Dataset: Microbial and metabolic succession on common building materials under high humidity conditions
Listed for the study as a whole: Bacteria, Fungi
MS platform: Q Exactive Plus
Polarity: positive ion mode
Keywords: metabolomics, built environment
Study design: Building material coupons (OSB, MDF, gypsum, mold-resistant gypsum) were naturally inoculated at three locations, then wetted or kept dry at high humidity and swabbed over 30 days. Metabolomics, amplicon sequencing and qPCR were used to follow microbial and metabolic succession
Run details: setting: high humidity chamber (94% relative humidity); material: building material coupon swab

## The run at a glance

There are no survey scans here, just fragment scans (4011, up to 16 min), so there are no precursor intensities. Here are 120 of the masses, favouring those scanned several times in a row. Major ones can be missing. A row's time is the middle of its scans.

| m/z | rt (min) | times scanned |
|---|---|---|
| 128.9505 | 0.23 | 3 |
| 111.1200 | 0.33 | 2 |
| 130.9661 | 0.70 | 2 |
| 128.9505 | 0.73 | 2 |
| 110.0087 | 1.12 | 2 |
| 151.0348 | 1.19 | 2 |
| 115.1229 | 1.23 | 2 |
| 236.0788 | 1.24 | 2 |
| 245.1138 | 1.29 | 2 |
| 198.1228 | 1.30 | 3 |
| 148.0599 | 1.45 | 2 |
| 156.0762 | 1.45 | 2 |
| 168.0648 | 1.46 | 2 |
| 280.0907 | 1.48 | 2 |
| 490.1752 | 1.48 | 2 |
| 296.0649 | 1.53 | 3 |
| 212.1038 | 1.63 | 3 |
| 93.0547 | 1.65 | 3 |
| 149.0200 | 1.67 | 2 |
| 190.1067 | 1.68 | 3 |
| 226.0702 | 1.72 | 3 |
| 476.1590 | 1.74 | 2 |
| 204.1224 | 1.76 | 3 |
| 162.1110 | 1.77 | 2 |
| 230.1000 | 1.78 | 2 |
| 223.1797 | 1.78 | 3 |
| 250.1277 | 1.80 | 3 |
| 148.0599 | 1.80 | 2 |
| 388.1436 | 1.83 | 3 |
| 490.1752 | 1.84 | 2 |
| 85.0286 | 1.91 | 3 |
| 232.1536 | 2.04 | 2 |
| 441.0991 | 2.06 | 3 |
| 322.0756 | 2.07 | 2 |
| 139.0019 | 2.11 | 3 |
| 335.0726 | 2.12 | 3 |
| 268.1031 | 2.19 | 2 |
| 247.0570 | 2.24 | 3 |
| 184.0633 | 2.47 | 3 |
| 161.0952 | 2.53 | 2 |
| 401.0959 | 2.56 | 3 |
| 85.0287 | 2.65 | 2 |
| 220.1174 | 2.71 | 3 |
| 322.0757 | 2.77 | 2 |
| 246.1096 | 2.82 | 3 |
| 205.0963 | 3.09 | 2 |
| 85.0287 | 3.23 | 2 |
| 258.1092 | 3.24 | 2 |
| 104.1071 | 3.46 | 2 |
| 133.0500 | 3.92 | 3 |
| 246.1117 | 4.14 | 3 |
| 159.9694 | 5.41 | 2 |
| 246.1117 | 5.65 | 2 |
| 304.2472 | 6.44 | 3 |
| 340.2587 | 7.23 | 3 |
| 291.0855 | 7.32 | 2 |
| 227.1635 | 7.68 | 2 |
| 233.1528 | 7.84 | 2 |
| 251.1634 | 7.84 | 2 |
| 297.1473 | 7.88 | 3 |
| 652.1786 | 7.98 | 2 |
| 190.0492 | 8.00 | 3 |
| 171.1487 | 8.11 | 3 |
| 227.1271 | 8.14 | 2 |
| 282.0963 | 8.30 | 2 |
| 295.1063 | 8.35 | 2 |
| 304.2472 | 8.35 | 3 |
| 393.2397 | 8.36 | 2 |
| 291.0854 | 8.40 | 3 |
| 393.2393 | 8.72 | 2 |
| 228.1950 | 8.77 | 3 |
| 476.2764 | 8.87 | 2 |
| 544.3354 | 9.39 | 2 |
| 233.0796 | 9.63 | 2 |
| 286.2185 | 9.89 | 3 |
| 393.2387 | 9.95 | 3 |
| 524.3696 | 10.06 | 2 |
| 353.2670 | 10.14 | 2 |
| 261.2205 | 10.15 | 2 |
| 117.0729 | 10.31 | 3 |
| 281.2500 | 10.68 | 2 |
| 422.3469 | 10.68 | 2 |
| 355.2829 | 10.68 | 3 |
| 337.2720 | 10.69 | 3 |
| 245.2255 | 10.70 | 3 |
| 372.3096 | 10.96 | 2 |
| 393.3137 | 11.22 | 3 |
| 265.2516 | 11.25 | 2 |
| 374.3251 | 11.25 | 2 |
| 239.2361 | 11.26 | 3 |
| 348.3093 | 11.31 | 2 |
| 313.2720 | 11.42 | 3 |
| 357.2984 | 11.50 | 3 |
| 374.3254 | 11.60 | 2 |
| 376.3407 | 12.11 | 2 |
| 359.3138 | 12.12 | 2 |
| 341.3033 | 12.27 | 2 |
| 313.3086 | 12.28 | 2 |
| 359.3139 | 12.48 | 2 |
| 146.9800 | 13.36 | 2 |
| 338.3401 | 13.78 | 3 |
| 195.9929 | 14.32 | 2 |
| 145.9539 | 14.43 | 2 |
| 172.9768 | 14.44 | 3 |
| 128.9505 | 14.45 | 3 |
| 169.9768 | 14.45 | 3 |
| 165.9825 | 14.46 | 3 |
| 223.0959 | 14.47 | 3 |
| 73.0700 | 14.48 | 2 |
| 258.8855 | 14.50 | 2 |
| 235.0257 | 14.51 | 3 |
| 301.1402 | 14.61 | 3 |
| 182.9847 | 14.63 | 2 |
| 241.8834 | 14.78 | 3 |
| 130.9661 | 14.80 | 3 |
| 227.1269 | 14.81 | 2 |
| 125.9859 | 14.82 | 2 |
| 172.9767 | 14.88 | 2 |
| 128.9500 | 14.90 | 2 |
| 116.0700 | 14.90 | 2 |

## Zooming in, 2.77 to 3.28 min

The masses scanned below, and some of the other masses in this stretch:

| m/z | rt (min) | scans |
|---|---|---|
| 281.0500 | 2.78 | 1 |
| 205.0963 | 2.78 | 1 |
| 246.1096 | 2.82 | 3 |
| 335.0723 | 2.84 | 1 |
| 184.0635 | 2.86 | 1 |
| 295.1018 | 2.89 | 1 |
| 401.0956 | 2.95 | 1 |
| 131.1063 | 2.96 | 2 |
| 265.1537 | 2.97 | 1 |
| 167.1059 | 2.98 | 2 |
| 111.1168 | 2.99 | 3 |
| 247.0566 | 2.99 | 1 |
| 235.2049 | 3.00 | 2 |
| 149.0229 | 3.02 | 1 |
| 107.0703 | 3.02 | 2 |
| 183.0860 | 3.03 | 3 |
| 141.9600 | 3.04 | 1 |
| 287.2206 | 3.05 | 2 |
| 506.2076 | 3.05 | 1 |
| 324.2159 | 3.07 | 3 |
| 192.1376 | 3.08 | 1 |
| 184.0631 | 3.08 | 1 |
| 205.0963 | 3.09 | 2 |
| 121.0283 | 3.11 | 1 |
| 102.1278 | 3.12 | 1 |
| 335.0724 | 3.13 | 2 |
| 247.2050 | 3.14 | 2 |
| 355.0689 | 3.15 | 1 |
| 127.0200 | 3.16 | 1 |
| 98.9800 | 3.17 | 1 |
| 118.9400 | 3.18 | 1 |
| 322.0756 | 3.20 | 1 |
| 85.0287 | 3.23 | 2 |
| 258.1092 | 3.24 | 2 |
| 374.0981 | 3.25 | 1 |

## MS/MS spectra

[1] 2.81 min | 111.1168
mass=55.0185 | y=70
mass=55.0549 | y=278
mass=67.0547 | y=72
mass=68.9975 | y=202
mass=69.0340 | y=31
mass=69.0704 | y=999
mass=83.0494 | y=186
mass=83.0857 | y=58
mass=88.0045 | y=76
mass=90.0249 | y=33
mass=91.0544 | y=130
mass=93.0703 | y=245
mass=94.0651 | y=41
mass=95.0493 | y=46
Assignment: Tentative composition C8H15+. May be an in-source fragment. Confidence 0.82.
Peak formulas, by exact mass:
- 83.0857: C6H11+ loss of C2H4
- 69.0704: C5H9+ loss of C3H6
- 67.0547: C5H7+ loss of C3H8
- 55.0549: C4H7+ loss of C4H8

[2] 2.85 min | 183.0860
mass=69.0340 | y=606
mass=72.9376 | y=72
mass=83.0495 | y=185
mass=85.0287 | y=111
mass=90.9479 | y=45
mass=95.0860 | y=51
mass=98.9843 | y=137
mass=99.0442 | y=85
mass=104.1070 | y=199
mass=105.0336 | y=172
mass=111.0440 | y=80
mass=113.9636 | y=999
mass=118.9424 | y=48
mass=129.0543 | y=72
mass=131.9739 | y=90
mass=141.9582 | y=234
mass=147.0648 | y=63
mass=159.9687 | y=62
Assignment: The ion is C6H15O6+. Some main peaks are unassigned, so the spectrum may be mixed.

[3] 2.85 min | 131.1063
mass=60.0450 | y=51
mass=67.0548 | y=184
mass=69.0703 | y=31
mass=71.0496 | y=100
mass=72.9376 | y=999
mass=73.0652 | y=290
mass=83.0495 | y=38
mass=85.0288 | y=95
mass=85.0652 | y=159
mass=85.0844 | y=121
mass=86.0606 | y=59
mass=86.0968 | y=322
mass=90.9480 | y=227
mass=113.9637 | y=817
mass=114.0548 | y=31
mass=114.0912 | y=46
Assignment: Losses from the precursor: C2H6O to 85.0652. Small ions: 86.0968 C5H12N+, 86.0606 C4H8NO+, 85.0652 C5H9O+, 73.0652 C4H9O+, 71.0496 C4H7O+, 60.0450 C2H6NO+.

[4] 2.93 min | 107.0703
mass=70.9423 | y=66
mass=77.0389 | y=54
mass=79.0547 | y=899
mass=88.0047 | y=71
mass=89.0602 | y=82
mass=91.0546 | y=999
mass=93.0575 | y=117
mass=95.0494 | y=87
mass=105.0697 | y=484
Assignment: The ion is C4H11O3+. This scan alone may not settle the call. Some main peaks are unassigned, so the spectrum may be mixed.

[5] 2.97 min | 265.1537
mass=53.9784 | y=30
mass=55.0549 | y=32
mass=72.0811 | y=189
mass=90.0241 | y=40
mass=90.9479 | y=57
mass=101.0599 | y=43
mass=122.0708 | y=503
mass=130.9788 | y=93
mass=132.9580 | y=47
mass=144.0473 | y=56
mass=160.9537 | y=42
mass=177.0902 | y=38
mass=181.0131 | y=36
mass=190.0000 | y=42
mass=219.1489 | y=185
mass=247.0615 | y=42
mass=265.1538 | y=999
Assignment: The ion is C14H21N2O3+. This scan alone may not settle the call.

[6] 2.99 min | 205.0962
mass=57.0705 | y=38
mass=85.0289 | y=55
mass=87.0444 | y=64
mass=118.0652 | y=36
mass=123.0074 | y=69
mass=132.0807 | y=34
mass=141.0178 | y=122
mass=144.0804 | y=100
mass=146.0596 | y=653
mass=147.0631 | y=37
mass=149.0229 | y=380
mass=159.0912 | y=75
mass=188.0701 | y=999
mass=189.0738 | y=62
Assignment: [M+H]+ of C11H12N2O2, probably Tryptophan, NC(Cc1c[nH]c2ccccc12)C(=O)O. Confidence 0.81.
Peak formulas, by exact mass:
- 188.0701: C11H10NO2+ loss of NH3
- 159.0912: C10H11N2+ tryptophan immonium
- 146.0596: C9H8NO+ loss of C2H5NO
- 144.0804: C10H10N+ loss of CH3NO2
- 87.0444: C4H7O2+ loss of C7H6N2
- 85.0289: C4H5O2+ loss of C7H8N2
Candidates for C11H12N2O2 [M+H]+, with the chance of each:
- Tryptophan, NC(Cc1c[nH]c2ccccc12)C(=O)O (0.81)
- not listed (0.19)

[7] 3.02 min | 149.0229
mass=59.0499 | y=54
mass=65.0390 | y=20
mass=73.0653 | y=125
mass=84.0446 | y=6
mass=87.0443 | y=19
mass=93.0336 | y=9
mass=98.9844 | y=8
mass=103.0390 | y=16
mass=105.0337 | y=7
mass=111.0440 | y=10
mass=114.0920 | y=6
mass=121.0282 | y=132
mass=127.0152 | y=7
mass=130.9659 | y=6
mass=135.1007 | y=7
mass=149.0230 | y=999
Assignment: The ion is C8H5O3+.

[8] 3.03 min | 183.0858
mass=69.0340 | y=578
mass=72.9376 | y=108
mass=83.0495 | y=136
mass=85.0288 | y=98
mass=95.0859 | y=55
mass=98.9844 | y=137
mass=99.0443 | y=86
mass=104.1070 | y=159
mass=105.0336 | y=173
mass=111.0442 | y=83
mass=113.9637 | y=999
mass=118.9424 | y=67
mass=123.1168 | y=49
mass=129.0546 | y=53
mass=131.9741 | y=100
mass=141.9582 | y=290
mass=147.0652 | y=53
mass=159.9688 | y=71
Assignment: The ion is C6H15O6+. Some main peaks are unassigned, so the spectrum may be mixed.

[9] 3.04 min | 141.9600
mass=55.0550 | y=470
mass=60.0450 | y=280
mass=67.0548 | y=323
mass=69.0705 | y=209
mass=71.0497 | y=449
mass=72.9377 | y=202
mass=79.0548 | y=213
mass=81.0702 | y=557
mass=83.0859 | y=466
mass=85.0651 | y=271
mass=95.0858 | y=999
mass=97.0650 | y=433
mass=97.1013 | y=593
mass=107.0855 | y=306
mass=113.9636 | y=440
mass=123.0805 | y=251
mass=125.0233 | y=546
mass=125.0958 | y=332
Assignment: Unassigned.

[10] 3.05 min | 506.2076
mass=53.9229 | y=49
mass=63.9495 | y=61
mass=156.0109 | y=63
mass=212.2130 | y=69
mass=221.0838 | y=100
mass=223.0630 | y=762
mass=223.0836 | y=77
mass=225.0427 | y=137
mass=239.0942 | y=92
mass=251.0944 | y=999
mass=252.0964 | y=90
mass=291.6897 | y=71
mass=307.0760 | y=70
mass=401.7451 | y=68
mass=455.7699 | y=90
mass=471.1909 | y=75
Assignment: Reads as siloxane background ion. Confidence 0.95.

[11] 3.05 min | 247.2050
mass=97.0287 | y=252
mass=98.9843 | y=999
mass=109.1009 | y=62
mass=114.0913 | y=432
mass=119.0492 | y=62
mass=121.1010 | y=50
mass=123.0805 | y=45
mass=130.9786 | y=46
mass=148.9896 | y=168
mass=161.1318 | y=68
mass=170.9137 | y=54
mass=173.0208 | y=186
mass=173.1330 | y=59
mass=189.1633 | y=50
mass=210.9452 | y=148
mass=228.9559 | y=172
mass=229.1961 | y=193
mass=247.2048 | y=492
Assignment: Losses from the precursor: H2O to 229.1961. Small ions: 173.1330 C13H17+, 161.1318 C12H17+, 109.1009 C8H13+.

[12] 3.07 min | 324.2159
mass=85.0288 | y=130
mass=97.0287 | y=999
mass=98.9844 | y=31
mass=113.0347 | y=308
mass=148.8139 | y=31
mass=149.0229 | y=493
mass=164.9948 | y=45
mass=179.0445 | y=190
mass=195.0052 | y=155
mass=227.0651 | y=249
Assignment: [M+NH4]+ of C18H26O4; a weak lead is Dipentyl phthalate, CCCCCOC(=O)c1ccccc1C(=O)OCCCCC or something close to it. Confidence 0.64.
Peak formulas, by exact mass:
- 149.0229: C8H5O3+
- 97.0287: C5H5O2+
- 85.0288: C4H5O2+
Candidates for C18H26O4 [M+NH4]+, with the chance of each:
- Dipentyl phthalate, CCCCCOC(=O)c1ccccc1C(=O)OCCCCC (0.37)
- Monoisodecyl phthalate, CC(C)CCCCCCCOC(=O)c1ccccc1C(=O)O (0.06)
- Diisopentyl phthalate, CC(C)CCOC(=O)c1ccccc1C(=O)OCCC(C)C (0.05)
- CCC(C)COC(=O)c1ccccc1C(=O)OCC(C)CC (0.04)
- not listed (0.48)

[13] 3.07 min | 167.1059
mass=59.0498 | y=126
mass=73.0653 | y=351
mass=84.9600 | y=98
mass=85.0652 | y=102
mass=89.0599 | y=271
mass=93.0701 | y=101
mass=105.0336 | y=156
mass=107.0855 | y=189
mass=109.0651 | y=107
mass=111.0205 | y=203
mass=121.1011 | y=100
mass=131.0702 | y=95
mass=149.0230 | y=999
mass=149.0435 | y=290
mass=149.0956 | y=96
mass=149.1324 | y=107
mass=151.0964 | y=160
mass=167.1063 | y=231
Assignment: C10H15O2+; most likely C10H14O2 as [M+H]+. No structure assigned.

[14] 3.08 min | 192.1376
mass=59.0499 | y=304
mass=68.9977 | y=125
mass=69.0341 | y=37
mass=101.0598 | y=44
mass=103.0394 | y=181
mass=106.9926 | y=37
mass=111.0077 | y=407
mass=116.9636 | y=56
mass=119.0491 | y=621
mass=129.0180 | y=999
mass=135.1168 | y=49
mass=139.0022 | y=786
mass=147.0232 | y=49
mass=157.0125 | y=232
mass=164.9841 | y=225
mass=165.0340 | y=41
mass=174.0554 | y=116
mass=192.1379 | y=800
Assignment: Tentative composition C12H18NO+. Some main peaks are unassigned, so the spectrum may be mixed.

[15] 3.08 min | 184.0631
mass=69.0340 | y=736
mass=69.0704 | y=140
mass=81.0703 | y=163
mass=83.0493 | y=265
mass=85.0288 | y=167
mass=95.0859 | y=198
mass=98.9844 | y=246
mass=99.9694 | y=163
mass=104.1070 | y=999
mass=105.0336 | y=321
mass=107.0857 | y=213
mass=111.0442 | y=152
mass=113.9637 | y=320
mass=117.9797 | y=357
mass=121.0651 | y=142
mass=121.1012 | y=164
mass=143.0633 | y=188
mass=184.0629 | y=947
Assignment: Tentative composition C5H14NO4S+. This scan alone may not settle the call. Some main peaks are unassigned, so the spectrum may be mixed.

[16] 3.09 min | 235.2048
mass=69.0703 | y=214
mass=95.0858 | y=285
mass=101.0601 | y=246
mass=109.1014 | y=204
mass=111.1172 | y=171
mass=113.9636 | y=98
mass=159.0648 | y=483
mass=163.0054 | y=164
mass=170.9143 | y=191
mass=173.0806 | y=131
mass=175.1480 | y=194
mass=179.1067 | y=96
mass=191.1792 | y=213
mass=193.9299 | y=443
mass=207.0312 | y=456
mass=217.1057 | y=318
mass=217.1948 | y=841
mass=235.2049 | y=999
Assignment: Tentative composition C16H27O+.

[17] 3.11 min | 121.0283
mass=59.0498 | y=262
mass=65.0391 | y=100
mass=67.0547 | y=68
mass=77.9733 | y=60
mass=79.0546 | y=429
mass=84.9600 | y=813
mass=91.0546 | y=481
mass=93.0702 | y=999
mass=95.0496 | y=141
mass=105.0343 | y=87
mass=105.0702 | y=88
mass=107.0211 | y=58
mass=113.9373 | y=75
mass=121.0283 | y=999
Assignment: Tentative composition C7H5O2+. This scan alone may not settle the call. Some main peaks are unassigned, so the spectrum may be mixed.

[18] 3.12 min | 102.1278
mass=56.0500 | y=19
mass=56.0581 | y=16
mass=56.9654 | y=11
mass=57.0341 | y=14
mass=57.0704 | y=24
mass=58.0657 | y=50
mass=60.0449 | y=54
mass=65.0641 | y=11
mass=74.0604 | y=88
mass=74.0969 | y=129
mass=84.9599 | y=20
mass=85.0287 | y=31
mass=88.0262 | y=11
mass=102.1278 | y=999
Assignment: C6H16N+; most likely C6H15N as [M+H]+. No structure assigned.

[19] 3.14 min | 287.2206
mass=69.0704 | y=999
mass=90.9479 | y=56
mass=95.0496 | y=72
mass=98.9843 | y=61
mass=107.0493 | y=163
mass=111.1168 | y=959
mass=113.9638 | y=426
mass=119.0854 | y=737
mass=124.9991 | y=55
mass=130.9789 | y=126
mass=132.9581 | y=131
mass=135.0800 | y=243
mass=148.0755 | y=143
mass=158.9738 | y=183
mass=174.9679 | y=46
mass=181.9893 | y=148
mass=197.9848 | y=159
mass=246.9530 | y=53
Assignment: [M+H]+ of C16H30O4, probably 2,2,4-Trimethyl-1,3-pentadienol diisobutyrate, CC(C)C(=O)OCC(C)(C)C(OC(=O)C(C)C)C(C)C. Confidence 0.80.
Peak formulas, by exact mass:
- 135.0800: C9H11O+
- 119.0854: C9H11+
- 111.1168: C8H15+ loss of C8H16O4
- 107.0493: C7H7O+
- 95.0496: C6H7O+
- 69.0704: C5H9+
Candidates for C16H30O4 [M+H]+, with the chance of each:
- 2,2,4-Trimethyl-1,3-pentadienol diisobutyrate, CC(C)C(=O)OCC(C)(C)C(OC(=O)C(C)C)C(C)C (0.80)
- not listed (0.20)

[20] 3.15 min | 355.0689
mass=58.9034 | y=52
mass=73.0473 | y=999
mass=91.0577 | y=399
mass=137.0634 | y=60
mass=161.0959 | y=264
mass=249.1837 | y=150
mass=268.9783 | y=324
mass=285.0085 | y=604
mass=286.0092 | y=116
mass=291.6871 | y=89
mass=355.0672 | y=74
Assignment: Reads as siloxane background ion. Confidence 0.95.

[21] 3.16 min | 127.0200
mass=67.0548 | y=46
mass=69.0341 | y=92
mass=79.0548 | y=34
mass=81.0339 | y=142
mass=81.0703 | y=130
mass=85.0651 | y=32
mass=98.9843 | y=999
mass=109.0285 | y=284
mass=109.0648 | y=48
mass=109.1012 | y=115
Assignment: Small ions: 81.0339 C5H5O+, 69.0341 C4H5O+.

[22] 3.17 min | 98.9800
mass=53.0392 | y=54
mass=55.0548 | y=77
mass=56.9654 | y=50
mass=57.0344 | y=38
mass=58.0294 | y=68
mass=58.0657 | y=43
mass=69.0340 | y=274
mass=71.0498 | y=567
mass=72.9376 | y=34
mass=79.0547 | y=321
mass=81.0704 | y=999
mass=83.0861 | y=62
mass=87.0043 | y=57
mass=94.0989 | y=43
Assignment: No confident match or formula.

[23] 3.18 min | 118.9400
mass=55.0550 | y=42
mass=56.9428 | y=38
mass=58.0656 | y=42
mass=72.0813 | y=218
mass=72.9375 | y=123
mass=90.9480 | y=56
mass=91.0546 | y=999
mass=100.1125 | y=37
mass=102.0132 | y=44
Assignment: No annotation.

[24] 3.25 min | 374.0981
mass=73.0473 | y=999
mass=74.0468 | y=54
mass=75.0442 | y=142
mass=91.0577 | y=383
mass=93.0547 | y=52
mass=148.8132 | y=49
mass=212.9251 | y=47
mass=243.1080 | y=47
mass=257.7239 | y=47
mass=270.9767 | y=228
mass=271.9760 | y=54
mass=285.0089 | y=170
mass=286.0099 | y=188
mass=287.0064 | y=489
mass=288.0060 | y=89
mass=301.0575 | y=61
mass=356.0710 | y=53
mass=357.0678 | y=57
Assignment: Reads as metal adduct ion. Confidence 0.53.

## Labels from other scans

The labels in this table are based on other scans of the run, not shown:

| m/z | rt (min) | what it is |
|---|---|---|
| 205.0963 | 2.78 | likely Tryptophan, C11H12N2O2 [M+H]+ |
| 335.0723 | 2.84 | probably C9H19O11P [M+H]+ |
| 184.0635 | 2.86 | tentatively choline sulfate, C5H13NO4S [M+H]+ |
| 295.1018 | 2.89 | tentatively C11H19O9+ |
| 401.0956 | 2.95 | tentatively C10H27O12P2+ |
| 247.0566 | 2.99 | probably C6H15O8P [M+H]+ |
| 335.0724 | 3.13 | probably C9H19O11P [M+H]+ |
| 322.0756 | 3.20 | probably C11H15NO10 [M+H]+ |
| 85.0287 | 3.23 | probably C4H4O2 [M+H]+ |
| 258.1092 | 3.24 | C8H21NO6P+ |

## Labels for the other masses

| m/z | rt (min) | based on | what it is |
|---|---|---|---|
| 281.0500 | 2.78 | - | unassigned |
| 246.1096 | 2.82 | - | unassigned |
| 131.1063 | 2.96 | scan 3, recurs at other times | unassigned (perhaps background, or a peak's tail) |
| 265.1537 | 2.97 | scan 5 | probably C14H21N2O3+ |
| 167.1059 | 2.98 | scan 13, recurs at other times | probably C10H14O2 [M+H]+ (perhaps background, or a peak's tail) |
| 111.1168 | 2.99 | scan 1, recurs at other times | tentatively C8H15+ (perhaps background, or a peak's tail) |
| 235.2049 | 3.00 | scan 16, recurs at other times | tentatively C16H27O+ (perhaps background, or a peak's tail) |
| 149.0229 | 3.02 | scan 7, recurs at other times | probably C8H5O3+ (perhaps background, or a peak's tail) |
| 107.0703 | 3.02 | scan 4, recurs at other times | probably C4H11O3+ (the spectrum may be mixed) (perhaps background, or a peak's tail) |
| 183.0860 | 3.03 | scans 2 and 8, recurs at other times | probably C6H15O6+ (the spectrum may be mixed) (perhaps background, or a peak's tail) |
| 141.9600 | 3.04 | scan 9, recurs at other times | unassigned (perhaps background, or a peak's tail) |
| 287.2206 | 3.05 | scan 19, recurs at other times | likely 2,2,4-Trimethyl-1,3-pentadienol diisobutyrate, C16H30O4 [M+H]+, usually a lab contaminant (perhaps background, or a peak's tail) |
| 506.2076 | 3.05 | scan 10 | probably a siloxane background ion |
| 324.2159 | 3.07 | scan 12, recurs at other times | tentatively Dipentyl phthalate or an isomer, C18H26O4 [M+NH4]+, usually a lab contaminant (perhaps background, or a peak's tail) |
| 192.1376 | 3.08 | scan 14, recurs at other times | tentatively C12H18NO+ (the spectrum may be mixed) (perhaps background, or a peak's tail) |
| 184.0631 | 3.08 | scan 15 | tentatively C5H14NO4S+ (the spectrum may be mixed) |
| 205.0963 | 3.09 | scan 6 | likely Tryptophan, C11H12N2O2 [M+H]+ |
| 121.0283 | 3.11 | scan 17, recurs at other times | tentatively C7H5O2+ (the spectrum may be mixed) (perhaps background, or a peak's tail) |
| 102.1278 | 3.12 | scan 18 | probably C6H15N [M+H]+ |
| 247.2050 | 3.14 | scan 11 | unassigned |
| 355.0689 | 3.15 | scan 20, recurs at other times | probably a siloxane background ion (perhaps background, or a peak's tail) |
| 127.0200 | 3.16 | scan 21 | unassigned |
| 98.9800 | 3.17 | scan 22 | unassigned |
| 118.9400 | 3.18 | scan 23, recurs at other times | unassigned (perhaps background, or a peak's tail) |
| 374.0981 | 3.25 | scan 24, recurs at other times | probably a metal adduct ion (perhaps background, or a peak's tail) |